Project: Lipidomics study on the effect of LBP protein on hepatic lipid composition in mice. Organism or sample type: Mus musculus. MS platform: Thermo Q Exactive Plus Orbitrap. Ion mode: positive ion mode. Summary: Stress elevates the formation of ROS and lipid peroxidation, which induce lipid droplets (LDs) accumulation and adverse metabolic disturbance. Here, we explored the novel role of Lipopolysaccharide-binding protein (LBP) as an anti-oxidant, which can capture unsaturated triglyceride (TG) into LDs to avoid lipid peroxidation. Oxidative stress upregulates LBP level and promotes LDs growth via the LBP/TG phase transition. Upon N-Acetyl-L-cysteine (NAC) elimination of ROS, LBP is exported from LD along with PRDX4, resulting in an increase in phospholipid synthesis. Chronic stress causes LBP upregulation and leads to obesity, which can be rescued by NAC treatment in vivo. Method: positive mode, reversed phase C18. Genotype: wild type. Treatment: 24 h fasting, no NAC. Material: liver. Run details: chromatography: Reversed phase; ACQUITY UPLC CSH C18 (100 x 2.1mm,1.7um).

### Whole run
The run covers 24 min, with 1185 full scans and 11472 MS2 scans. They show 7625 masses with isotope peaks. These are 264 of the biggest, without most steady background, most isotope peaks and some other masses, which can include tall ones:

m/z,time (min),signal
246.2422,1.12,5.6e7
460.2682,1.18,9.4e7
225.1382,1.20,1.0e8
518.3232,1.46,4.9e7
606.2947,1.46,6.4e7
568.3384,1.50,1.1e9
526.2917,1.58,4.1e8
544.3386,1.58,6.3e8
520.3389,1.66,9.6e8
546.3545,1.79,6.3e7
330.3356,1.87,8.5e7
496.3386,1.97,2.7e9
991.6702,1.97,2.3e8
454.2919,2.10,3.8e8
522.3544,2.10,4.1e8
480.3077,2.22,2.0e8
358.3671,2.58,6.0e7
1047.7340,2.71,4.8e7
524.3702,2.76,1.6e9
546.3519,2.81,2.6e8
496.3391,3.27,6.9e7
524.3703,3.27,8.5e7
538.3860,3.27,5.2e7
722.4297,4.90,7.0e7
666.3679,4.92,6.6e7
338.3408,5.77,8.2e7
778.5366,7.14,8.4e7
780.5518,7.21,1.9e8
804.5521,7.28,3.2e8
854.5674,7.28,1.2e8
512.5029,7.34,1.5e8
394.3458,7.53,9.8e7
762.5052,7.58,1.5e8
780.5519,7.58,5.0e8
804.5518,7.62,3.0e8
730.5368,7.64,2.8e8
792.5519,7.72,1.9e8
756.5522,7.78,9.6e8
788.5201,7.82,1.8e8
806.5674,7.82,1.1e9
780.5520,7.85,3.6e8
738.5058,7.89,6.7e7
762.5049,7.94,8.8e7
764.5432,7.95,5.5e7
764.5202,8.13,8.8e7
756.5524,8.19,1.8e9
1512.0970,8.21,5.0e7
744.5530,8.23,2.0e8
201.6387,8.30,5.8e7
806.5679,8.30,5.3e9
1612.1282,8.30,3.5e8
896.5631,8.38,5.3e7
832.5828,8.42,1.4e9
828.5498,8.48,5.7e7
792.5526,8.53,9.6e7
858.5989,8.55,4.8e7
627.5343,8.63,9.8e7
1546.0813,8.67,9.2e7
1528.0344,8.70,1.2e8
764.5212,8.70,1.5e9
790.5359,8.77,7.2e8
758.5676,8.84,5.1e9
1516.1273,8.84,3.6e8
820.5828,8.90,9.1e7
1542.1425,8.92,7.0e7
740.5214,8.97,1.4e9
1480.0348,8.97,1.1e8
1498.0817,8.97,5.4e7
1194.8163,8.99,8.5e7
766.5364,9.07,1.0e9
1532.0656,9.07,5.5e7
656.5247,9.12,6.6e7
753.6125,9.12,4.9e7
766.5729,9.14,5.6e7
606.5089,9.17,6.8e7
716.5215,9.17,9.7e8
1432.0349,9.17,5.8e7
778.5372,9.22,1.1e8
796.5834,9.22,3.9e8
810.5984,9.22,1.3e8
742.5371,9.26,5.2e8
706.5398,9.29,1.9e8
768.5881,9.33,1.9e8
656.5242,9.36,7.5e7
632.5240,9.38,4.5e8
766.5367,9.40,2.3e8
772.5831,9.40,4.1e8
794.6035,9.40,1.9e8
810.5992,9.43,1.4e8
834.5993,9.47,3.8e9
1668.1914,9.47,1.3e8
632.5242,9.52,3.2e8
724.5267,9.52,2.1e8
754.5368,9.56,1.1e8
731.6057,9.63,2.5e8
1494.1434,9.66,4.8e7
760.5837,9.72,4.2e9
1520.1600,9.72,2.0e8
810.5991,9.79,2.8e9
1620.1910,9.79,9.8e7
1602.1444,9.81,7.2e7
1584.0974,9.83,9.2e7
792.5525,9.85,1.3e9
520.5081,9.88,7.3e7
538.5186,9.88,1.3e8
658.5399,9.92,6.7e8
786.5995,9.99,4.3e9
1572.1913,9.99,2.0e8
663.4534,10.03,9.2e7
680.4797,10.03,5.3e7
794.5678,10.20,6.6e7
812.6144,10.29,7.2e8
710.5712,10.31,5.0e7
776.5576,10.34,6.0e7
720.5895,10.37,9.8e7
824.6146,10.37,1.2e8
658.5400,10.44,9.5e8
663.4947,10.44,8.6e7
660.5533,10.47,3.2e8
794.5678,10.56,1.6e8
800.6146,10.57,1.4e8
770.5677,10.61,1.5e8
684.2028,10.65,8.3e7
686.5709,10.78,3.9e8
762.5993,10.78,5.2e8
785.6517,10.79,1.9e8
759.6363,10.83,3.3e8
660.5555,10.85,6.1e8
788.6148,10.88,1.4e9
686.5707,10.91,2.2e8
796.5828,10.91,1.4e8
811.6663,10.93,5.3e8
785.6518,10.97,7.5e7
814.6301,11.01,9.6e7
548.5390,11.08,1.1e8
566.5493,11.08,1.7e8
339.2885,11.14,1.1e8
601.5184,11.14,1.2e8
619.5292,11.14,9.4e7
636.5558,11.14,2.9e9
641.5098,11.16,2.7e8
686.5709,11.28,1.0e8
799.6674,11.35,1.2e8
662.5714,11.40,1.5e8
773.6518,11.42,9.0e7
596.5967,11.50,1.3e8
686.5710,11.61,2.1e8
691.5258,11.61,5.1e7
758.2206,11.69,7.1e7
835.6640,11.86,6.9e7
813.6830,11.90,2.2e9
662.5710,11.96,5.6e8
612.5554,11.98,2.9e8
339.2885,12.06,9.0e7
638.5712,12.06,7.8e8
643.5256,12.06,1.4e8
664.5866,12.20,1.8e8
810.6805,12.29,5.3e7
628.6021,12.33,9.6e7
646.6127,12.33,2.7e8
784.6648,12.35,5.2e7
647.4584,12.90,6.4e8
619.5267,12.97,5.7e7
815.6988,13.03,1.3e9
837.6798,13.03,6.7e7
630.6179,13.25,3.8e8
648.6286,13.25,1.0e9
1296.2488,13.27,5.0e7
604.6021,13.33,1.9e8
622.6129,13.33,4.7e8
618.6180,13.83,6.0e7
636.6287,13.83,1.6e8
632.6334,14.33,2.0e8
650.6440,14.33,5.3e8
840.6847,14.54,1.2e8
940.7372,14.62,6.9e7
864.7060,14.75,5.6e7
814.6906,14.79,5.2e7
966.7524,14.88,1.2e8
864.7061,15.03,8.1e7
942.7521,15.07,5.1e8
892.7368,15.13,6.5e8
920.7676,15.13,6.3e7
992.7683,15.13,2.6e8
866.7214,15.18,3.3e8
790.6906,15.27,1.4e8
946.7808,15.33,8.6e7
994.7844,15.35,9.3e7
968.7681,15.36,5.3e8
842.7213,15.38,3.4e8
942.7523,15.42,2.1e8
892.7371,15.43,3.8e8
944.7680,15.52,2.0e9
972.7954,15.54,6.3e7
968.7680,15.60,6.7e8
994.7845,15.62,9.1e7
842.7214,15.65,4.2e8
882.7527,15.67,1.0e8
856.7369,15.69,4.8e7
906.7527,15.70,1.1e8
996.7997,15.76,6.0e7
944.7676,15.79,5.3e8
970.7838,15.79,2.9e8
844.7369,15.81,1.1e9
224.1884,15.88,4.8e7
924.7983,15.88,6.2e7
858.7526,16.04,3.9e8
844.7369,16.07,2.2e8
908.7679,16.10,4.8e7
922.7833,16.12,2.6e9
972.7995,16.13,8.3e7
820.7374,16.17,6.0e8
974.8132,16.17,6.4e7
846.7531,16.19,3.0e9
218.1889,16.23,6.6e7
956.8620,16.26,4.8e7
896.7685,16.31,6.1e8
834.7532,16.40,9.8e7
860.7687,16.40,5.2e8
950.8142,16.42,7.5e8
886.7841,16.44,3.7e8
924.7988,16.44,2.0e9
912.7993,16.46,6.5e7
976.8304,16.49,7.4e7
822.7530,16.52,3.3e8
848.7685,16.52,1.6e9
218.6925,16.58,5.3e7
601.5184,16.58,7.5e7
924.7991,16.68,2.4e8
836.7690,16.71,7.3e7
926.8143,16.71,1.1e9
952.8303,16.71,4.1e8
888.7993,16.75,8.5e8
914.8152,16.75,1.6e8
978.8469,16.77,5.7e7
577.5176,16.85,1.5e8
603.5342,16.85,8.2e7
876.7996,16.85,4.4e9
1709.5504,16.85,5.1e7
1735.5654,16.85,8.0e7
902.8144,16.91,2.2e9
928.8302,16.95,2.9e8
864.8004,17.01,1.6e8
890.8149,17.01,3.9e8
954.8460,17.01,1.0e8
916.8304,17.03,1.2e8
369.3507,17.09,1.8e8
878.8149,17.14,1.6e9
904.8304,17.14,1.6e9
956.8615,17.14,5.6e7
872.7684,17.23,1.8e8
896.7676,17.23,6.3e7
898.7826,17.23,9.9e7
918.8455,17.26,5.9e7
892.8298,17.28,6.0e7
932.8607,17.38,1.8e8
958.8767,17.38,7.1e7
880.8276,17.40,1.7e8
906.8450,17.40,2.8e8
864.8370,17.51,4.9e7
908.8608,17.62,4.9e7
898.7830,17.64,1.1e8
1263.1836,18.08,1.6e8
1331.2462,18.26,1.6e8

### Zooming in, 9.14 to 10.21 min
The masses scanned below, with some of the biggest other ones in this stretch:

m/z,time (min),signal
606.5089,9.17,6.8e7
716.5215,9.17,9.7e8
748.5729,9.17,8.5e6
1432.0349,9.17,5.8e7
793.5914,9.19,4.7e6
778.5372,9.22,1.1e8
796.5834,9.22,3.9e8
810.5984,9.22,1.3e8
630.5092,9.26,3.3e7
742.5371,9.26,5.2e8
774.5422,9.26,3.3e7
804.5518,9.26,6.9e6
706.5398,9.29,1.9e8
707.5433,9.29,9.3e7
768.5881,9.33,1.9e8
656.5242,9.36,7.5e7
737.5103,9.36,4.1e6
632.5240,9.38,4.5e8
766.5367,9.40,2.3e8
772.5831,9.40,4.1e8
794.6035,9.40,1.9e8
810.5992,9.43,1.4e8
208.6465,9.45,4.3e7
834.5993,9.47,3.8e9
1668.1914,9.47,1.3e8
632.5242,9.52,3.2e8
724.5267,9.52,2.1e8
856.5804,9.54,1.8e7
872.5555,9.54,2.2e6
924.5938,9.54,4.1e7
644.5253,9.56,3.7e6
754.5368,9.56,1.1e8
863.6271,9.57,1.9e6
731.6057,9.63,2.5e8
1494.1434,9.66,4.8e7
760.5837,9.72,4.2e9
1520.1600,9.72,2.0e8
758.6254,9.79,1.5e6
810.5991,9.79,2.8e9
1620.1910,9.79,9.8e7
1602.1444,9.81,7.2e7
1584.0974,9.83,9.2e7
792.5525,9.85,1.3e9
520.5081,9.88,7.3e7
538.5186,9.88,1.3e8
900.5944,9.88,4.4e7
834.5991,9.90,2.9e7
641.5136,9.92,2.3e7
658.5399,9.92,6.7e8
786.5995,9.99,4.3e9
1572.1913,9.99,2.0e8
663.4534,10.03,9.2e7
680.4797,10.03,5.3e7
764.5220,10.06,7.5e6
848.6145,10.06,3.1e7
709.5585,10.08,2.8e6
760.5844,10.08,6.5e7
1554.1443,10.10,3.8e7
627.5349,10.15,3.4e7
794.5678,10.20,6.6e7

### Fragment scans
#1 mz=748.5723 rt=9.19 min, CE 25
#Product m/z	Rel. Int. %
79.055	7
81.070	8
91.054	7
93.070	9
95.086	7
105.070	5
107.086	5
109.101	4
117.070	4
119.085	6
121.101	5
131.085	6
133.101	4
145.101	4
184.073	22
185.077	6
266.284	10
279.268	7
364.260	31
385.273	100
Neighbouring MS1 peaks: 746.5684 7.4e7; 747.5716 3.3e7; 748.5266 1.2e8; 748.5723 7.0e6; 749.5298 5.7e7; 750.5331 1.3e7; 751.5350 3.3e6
Tentatively the lipid PC 33:1 (C41H80NO8P, [M+H]+). What was isolated is the M+2 isotope of that ion. Confidence 0.50. The spectrum may be mixed.

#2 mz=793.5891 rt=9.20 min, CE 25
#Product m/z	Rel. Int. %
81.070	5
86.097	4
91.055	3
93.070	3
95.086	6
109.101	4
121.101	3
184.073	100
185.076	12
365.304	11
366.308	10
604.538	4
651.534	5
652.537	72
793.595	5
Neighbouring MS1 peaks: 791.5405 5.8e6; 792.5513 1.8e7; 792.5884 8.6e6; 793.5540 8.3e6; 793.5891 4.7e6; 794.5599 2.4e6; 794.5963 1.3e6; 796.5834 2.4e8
Probably PC O-38:6, C46H82NO7P, as [M+H]+. What was isolated is the M+1 isotope of that ion. Confidence 0.81. The spectrum may be mixed.

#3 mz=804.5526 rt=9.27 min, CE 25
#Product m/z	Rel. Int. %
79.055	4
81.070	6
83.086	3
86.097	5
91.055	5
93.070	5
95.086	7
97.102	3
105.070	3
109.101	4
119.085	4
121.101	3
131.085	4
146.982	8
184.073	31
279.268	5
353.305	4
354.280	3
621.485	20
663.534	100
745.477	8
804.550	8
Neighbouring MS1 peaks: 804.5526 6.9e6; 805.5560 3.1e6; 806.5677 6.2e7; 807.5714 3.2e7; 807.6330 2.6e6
The ion is C46H79NO8P+.

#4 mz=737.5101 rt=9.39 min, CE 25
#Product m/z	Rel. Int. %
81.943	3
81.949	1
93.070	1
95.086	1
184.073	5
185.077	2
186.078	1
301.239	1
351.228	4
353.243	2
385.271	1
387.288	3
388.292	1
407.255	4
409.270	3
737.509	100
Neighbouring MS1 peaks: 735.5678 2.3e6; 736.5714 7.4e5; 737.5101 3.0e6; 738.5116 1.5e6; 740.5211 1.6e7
Low-mass fragments fit 95.086 C7H11+, 93.070 C7H9+. No formula scored well. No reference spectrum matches.

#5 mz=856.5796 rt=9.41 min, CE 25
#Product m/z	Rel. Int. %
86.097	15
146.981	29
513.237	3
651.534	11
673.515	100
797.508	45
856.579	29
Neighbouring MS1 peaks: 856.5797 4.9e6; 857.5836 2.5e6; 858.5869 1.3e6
Tentatively the lipid PC 40:6 (C48H84NO8P, [M+Na]+). Confidence 0.61.
Annotated peaks: 86.097 C5H12N+; 146.981 C2H5NaO4P+; 797.508 C45H75NaO8P+ loss of C3H9N; 856.579 precursor

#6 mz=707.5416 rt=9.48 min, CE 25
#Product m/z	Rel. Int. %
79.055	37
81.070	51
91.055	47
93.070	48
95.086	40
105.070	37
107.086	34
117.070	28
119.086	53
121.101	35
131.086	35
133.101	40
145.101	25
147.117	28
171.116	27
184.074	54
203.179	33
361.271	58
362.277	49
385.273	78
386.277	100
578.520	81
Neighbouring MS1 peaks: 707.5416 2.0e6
Low-mass fragments fit 171.116 C13H15+, 147.117 C11H15+, 145.101 C11H13+, 133.101 C10H13+, 131.086 C10H11+, 121.101 C9H13+, 119.086 C9H11+, 117.070 C9H9+, 107.086 C8H11+, 105.070 C8H9+, 95.086 C7H11+, 93.070 C7H9+, 91.055 C7H7+, 81.070 C6H9+, 79.055 C6H7+. No formula scored well. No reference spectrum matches.

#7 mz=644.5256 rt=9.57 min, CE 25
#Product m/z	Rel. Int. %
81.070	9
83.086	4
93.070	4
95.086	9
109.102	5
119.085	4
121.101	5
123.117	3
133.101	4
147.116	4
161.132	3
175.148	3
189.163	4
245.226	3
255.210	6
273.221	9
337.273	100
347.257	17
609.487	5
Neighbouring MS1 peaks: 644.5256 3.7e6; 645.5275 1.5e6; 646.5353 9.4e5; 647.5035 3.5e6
diacylglycerol; DG 18:2_19:4; C40H66O5; [M+NH4]+.
Annotated peaks: 81.070 C6H9+; 83.086 C6H11+; 93.070 C7H9+; 95.086 C7H11+; 109.102 C8H13+; 121.101 C9H13+; 255.210 C19H27+; 273.221 C19H29O+; 609.487 C40H65O4+ loss of H2O + NH3

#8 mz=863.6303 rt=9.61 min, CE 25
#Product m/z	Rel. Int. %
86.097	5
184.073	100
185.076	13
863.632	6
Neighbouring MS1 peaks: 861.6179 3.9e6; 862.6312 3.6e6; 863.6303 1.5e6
Tentatively the lipid PC 42:6 (C50H88NO8P, [M+H]+). What was isolated is the M+1 isotope of that ion. Confidence 0.65.

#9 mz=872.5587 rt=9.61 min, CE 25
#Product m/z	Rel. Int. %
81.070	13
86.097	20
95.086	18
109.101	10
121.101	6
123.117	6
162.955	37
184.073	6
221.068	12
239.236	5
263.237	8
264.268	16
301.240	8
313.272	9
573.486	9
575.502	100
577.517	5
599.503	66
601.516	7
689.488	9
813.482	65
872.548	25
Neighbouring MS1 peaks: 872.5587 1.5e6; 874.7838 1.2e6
This mass peaks at the same time as that of scan 5, and together they fit one molecule, C48H84NO8P, as [M+Na]+ there and [M+K]+ here. From this scan alone: Low-mass fragments fit 123.117 C9H15+, 121.101 C9H13+, 109.101 C8H13+, 95.086 C7H11+, 86.097 C5H12N+, 81.070 C6H9+. No formula scored well. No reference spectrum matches.

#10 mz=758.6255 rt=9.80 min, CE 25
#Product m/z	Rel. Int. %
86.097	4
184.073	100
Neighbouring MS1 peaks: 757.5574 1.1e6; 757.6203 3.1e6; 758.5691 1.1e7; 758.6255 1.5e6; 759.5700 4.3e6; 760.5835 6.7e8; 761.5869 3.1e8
Probably SM 38:2;O2, C43H85N2O6P, as [M+H]+. What was isolated is the M+1 isotope of that ion. Confidence 0.85. The spectrum may be mixed.

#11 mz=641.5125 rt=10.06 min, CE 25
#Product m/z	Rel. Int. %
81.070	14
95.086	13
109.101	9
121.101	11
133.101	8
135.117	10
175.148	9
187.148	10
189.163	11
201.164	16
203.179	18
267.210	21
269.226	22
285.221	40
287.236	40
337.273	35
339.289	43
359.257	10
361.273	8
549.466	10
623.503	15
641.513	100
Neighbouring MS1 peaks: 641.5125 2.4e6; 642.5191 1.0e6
Ion C41H69O5+, likely [M+H]+ of C41H68O5; structure open. Confidence 0.94.
Annotated peaks: 81.070 C6H9+; 95.086 C7H11+; 109.101 C8H13+; 121.101 C9H13+; 133.101 C10H13+; 135.117 C10H15+; 175.148 C13H19+; 187.148 C14H19+; 189.163 C14H21+; 201.164 C15H21+; 203.179 C15H23+; 267.210 C20H27+; 269.226 C20H29+; 285.221 C20H29O+; 337.273 C21H37O3+; 339.289 C21H39O3+; 361.273 C23H37O3+; 549.466 C38H61O2+ loss of C3H8O3; 623.503 C41H67O4+ loss of H2O; 641.513 precursor

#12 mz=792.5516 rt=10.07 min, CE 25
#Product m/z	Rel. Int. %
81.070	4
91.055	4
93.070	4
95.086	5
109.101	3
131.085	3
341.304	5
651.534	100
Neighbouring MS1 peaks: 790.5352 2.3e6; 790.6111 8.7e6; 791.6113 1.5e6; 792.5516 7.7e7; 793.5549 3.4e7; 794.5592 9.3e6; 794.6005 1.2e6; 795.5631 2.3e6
Fragments are those of a phosphatidylethanolamine. Mass fits PE 40:6, C45H78NO8P, as [M+H]+. Only the total of carbons and double bonds is known.
Annotated peaks: 81.070 C6H9+; 91.055 C7H7+; 95.086 C7H11+; 341.304 C21H41O3+

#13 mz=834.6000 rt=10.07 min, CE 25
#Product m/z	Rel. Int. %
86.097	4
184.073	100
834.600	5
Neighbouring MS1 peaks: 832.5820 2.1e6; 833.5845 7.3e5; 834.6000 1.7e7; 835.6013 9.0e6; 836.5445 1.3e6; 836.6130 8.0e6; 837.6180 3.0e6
Ion C48H85NO8P+, likely [M+H]+ of C48H84NO8P; structure open. Confidence 1.00.
Annotated peaks: 86.097 C5H12N+; 184.073 C5H15NO4P+; 834.600 precursor

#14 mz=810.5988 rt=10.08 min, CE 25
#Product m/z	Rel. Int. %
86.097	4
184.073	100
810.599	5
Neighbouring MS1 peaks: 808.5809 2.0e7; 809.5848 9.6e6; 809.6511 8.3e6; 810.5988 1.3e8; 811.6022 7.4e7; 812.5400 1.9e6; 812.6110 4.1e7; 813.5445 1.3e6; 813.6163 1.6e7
Ion C46H85NO8P+, likely [M+H]+ of C46H84NO8P; structure open. Confidence 1.00.
Annotated peaks: 86.097 C5H12N+; 184.073 C5H15NO4P+; 810.599 precursor

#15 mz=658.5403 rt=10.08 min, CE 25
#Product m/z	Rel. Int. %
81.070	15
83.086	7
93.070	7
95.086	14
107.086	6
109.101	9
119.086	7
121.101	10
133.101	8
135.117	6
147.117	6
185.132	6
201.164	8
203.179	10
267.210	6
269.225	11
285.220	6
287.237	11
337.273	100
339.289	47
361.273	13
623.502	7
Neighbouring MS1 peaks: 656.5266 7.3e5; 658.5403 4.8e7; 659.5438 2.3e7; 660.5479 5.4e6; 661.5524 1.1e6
Appears at about the same time as scan 11, and together they fit one molecule, C41H68O5, as [M+H]+ there and [M+NH4]+ here. DG 38:6, C41H68O5, [M+NH4]+; diacylglycerol by its class-specific fragments.
Annotated peaks: 81.070 C6H9+; 83.086 C6H11+; 93.070 C7H9+; 95.086 C7H11+; 107.086 C8H11+; 109.101 C8H13+; 119.086 C9H11+; 121.101 C9H13+; 133.101 C10H13+; 135.117 C10H15+; 147.117 C11H15+; 185.132 C14H17+; 201.164 C15H21+; 203.179 C15H23+; 267.210 C20H27+; 287.237 C20H31O+; 337.273 C21H37O3+; 339.289 C21H39O3+; 361.273 C23H37O3+; 623.502 C41H67O4+ loss of H2O + NH3

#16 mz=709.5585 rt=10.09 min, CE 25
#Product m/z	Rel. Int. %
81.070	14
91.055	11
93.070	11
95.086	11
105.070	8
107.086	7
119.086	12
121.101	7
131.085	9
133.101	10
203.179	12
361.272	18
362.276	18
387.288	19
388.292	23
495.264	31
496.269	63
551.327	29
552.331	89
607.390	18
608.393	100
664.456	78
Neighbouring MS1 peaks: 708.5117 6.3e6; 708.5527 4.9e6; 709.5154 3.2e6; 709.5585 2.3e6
Ion formula probably C45H74NO5+. What was isolated is the M+1 isotope of that ion. The spectrum may be mixed.

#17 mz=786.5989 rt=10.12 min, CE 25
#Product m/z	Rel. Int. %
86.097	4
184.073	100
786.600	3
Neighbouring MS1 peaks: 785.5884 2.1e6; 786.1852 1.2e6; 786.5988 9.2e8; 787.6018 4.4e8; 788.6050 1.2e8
The ion is C44H85NO8P+. Confidence 1.00.
Annotated peaks: 86.097 C5H12N+; 184.073 C5H15NO4P+; 786.600 precursor

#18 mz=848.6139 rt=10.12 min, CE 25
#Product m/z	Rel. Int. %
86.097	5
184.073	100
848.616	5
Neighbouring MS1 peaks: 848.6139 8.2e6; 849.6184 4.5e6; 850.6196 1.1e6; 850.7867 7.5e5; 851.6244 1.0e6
Ion C49H87NO8P+, likely [M+H]+ of C49H86NO8P; structure open. Confidence 0.97.
Annotated peaks: 86.097 C5H12N+; 184.073 C5H15NO4P+; 848.616 precursor

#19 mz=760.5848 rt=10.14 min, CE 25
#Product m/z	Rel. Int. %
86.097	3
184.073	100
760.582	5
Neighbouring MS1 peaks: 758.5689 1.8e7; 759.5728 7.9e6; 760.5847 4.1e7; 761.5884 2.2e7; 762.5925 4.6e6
Ion C42H83NO8P+, likely [M+H]+ of C42H82NO8P; structure open. Confidence 0.94. Class: Glycerophospholipids.
Annotated peaks: 184.073 C5H15NO4P+; 760.582 precursor

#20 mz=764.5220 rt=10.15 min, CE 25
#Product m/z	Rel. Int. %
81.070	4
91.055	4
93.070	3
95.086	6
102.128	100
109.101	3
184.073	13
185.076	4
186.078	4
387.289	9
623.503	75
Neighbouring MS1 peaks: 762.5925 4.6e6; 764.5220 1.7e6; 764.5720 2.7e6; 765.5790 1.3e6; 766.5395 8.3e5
The ion is C43H75NO8P+. Confidence 0.99.
Annotated peaks: 81.070 C6H9+; 95.086 C7H11+; 102.128 C6H16N+; 184.073 C5H15NO4P+; 387.289 C25H39O3+

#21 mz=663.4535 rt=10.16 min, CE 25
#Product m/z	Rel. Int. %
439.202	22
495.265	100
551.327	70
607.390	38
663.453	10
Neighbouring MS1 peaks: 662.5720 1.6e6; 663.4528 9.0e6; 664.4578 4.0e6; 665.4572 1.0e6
C42H63O4P, seen as [M+H]+. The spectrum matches Tris(2,4-di-tert-butylphenyl)phosphate, C(C)(C)(C)c1cc(C(C)(C)C)ccc1OP(=O)(Oc1ccc(C(C)(C)C)cc1C(C)(C)C)Oc1ccc(C(C)(C)C)cc1C(C)(C)C (MSI level 2).
Annotated peaks: 439.202 C26H32O4P+; 495.265 C30H40O4P+; 551.327 C34H48O4P+; 607.390 C38H56O4P+ loss of C4H8; 663.453 precursor

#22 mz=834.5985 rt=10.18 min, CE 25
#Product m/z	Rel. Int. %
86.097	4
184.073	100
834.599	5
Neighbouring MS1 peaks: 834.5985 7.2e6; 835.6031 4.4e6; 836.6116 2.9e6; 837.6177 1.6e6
Ion C48H85NO8P+, likely [M+H]+ of C48H84NO8P; structure open. Confidence 1.00.
Annotated peaks: 86.097 C5H12N+; 184.073 C5H15NO4P+; 834.599 precursor

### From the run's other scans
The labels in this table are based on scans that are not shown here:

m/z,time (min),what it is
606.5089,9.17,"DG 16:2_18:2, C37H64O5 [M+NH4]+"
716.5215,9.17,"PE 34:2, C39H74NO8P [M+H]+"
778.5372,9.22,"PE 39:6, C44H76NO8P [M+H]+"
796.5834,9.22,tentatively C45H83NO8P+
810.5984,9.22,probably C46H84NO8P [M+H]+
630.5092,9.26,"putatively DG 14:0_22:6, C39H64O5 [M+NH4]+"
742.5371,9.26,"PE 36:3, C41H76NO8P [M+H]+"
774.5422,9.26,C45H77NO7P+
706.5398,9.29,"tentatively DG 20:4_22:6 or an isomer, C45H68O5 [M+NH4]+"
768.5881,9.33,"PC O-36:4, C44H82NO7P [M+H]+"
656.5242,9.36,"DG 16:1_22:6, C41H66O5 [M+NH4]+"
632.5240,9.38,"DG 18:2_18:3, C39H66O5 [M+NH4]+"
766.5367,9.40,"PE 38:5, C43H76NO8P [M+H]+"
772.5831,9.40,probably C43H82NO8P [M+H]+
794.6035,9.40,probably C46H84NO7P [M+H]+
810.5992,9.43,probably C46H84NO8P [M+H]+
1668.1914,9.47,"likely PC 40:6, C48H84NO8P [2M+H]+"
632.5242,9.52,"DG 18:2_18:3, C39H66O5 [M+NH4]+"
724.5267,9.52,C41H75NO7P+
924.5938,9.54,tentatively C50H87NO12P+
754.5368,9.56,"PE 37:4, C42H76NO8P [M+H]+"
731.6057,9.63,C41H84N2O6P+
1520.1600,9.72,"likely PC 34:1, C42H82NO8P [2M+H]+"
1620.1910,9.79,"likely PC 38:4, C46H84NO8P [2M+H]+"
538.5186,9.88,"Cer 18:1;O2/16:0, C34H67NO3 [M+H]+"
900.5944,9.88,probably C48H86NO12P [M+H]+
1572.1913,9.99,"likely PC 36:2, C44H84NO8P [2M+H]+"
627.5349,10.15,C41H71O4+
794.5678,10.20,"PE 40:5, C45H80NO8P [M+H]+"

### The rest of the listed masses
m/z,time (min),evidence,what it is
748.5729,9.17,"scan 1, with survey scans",probably an isotope peak of 746.5685
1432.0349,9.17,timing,probably [2M+H]+ of the molecule that gives 716.5215 (PE 34:2)
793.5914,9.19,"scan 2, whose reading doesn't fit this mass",unlabelled
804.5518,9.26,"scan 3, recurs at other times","probably C46H79NO8P+ (perhaps background, or a peak's tail)"
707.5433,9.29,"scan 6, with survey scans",probably an isotope peak of 706.5398
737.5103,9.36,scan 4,unlabelled
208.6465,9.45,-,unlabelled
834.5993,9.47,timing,probably [M+H]+ of the molecule that gives 1668.1914 (likely PC 40:6)
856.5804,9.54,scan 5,"tentatively PC 40:6, C48H84NO8P [M+Na]+"
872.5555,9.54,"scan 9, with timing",probably [M+K]+ of the molecule that gives 856.5804 (tentatively PC 40:6)
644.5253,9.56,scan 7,"DG 18:2_19:4, C40H66O5 [M+NH4]+"
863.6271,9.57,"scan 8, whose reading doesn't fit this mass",unlabelled
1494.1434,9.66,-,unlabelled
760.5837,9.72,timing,probably [M+H]+ of the molecule that gives 1520.1600 (likely PC 34:1)
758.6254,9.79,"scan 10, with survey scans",probably an isotope peak of 757.6202
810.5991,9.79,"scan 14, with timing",probably [M+H]+ of the molecule that gives 1620.1910 (likely PC 38:4)
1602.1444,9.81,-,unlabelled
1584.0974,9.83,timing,probably [2M+H]+ of the molecule that gives 792.5525 (PE 40:6)
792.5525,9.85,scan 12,"PE 40:6, C45H78NO8P [M+H]+"
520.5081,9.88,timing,probably [M+H-H2O]+ of the molecule that gives 538.5186 (Cer 18:1;O2/16:0)
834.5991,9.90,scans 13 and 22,probably C48H84NO8P [M+H]+
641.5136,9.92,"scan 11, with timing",probably [M+H]+ of the molecule that gives 658.5399 (DG 38:6)
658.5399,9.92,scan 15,"DG 38:6, C41H68O5 [M+NH4]+"
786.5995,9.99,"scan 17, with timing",probably [M+H]+ of the molecule that gives 1572.1913 (likely PC 36:2)
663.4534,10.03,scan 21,"putatively Tris(2,4-di-tert-butylphenyl)phosphate, C42H63O4P [M+H]+, usually a lab contaminant"
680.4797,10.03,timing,"probably [M+NH4]+ of the molecule that gives 663.4534 (putatively Tris(2,4-di-tert-butylphenyl)phosphate), usually a lab contaminant"
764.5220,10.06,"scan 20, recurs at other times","C43H75NO8P+ (perhaps background, or a peak's tail)"
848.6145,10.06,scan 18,probably C49H86NO8P [M+H]+
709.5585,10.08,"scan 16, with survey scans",probably an isotope peak of 708.5548
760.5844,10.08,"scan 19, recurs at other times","probably C42H82NO8P [M+H]+ (perhaps background, or a peak's tail)"
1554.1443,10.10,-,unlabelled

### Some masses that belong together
- At 9.17 min, 2 masses probably come from one molecule, PE 34:2 (C39H74NO8P): 716.5215 [M+H]+ and 1432.0349 [2M+H]+.
- At 9.47 min, 2 masses probably come from one molecule, likely PC 40:6 (C48H84NO8P): 1668.1914 [2M+H]+ and 834.5993 [M+H]+.
- At 9.54 min, 2 masses probably come from one molecule, tentatively PC 40:6 (C48H84NO8P): 856.5804 [M+Na]+ and 872.5555 [M+K]+.
- At 9.72 min, 2 masses probably come from one molecule, likely PC 34:1 (C42H82NO8P): 1520.1600 [2M+H]+ and 760.5837 [M+H]+.
- At 9.79 min, 2 masses probably come from one molecule, likely PC 38:4 (C46H84NO8P): 1620.1910 [2M+H]+ and 810.5991 [M+H]+.
- At 9.85 min, 2 masses probably come from one molecule, PE 40:6 (C45H78NO8P): 792.5525 [M+H]+ and 1584.0974 [2M+H]+.
- At 9.88 min, 2 masses probably come from one molecule, Cer 18:1;O2/16:0 (C34H67NO3): 538.5186 [M+H]+ and 520.5081 [M+H-H2O]+.
- At 9.92 min, 2 masses probably come from one molecule, DG 38:6 (C41H68O5): 658.5399 [M+NH4]+ and 641.5136 [M+H]+.
- At 9.99 min, 2 masses probably come from one molecule, likely PC 36:2 (C44H84NO8P): 1572.1913 [2M+H]+ and 786.5995 [M+H]+.
- At 10.03 min, 2 masses probably come from one molecule, putatively Tris(2,4-di-tert-butylphenyl)phosphate (C42H63O4P), usually a lab contaminant: 663.4534 [M+H]+ and 680.4797 [M+NH4]+.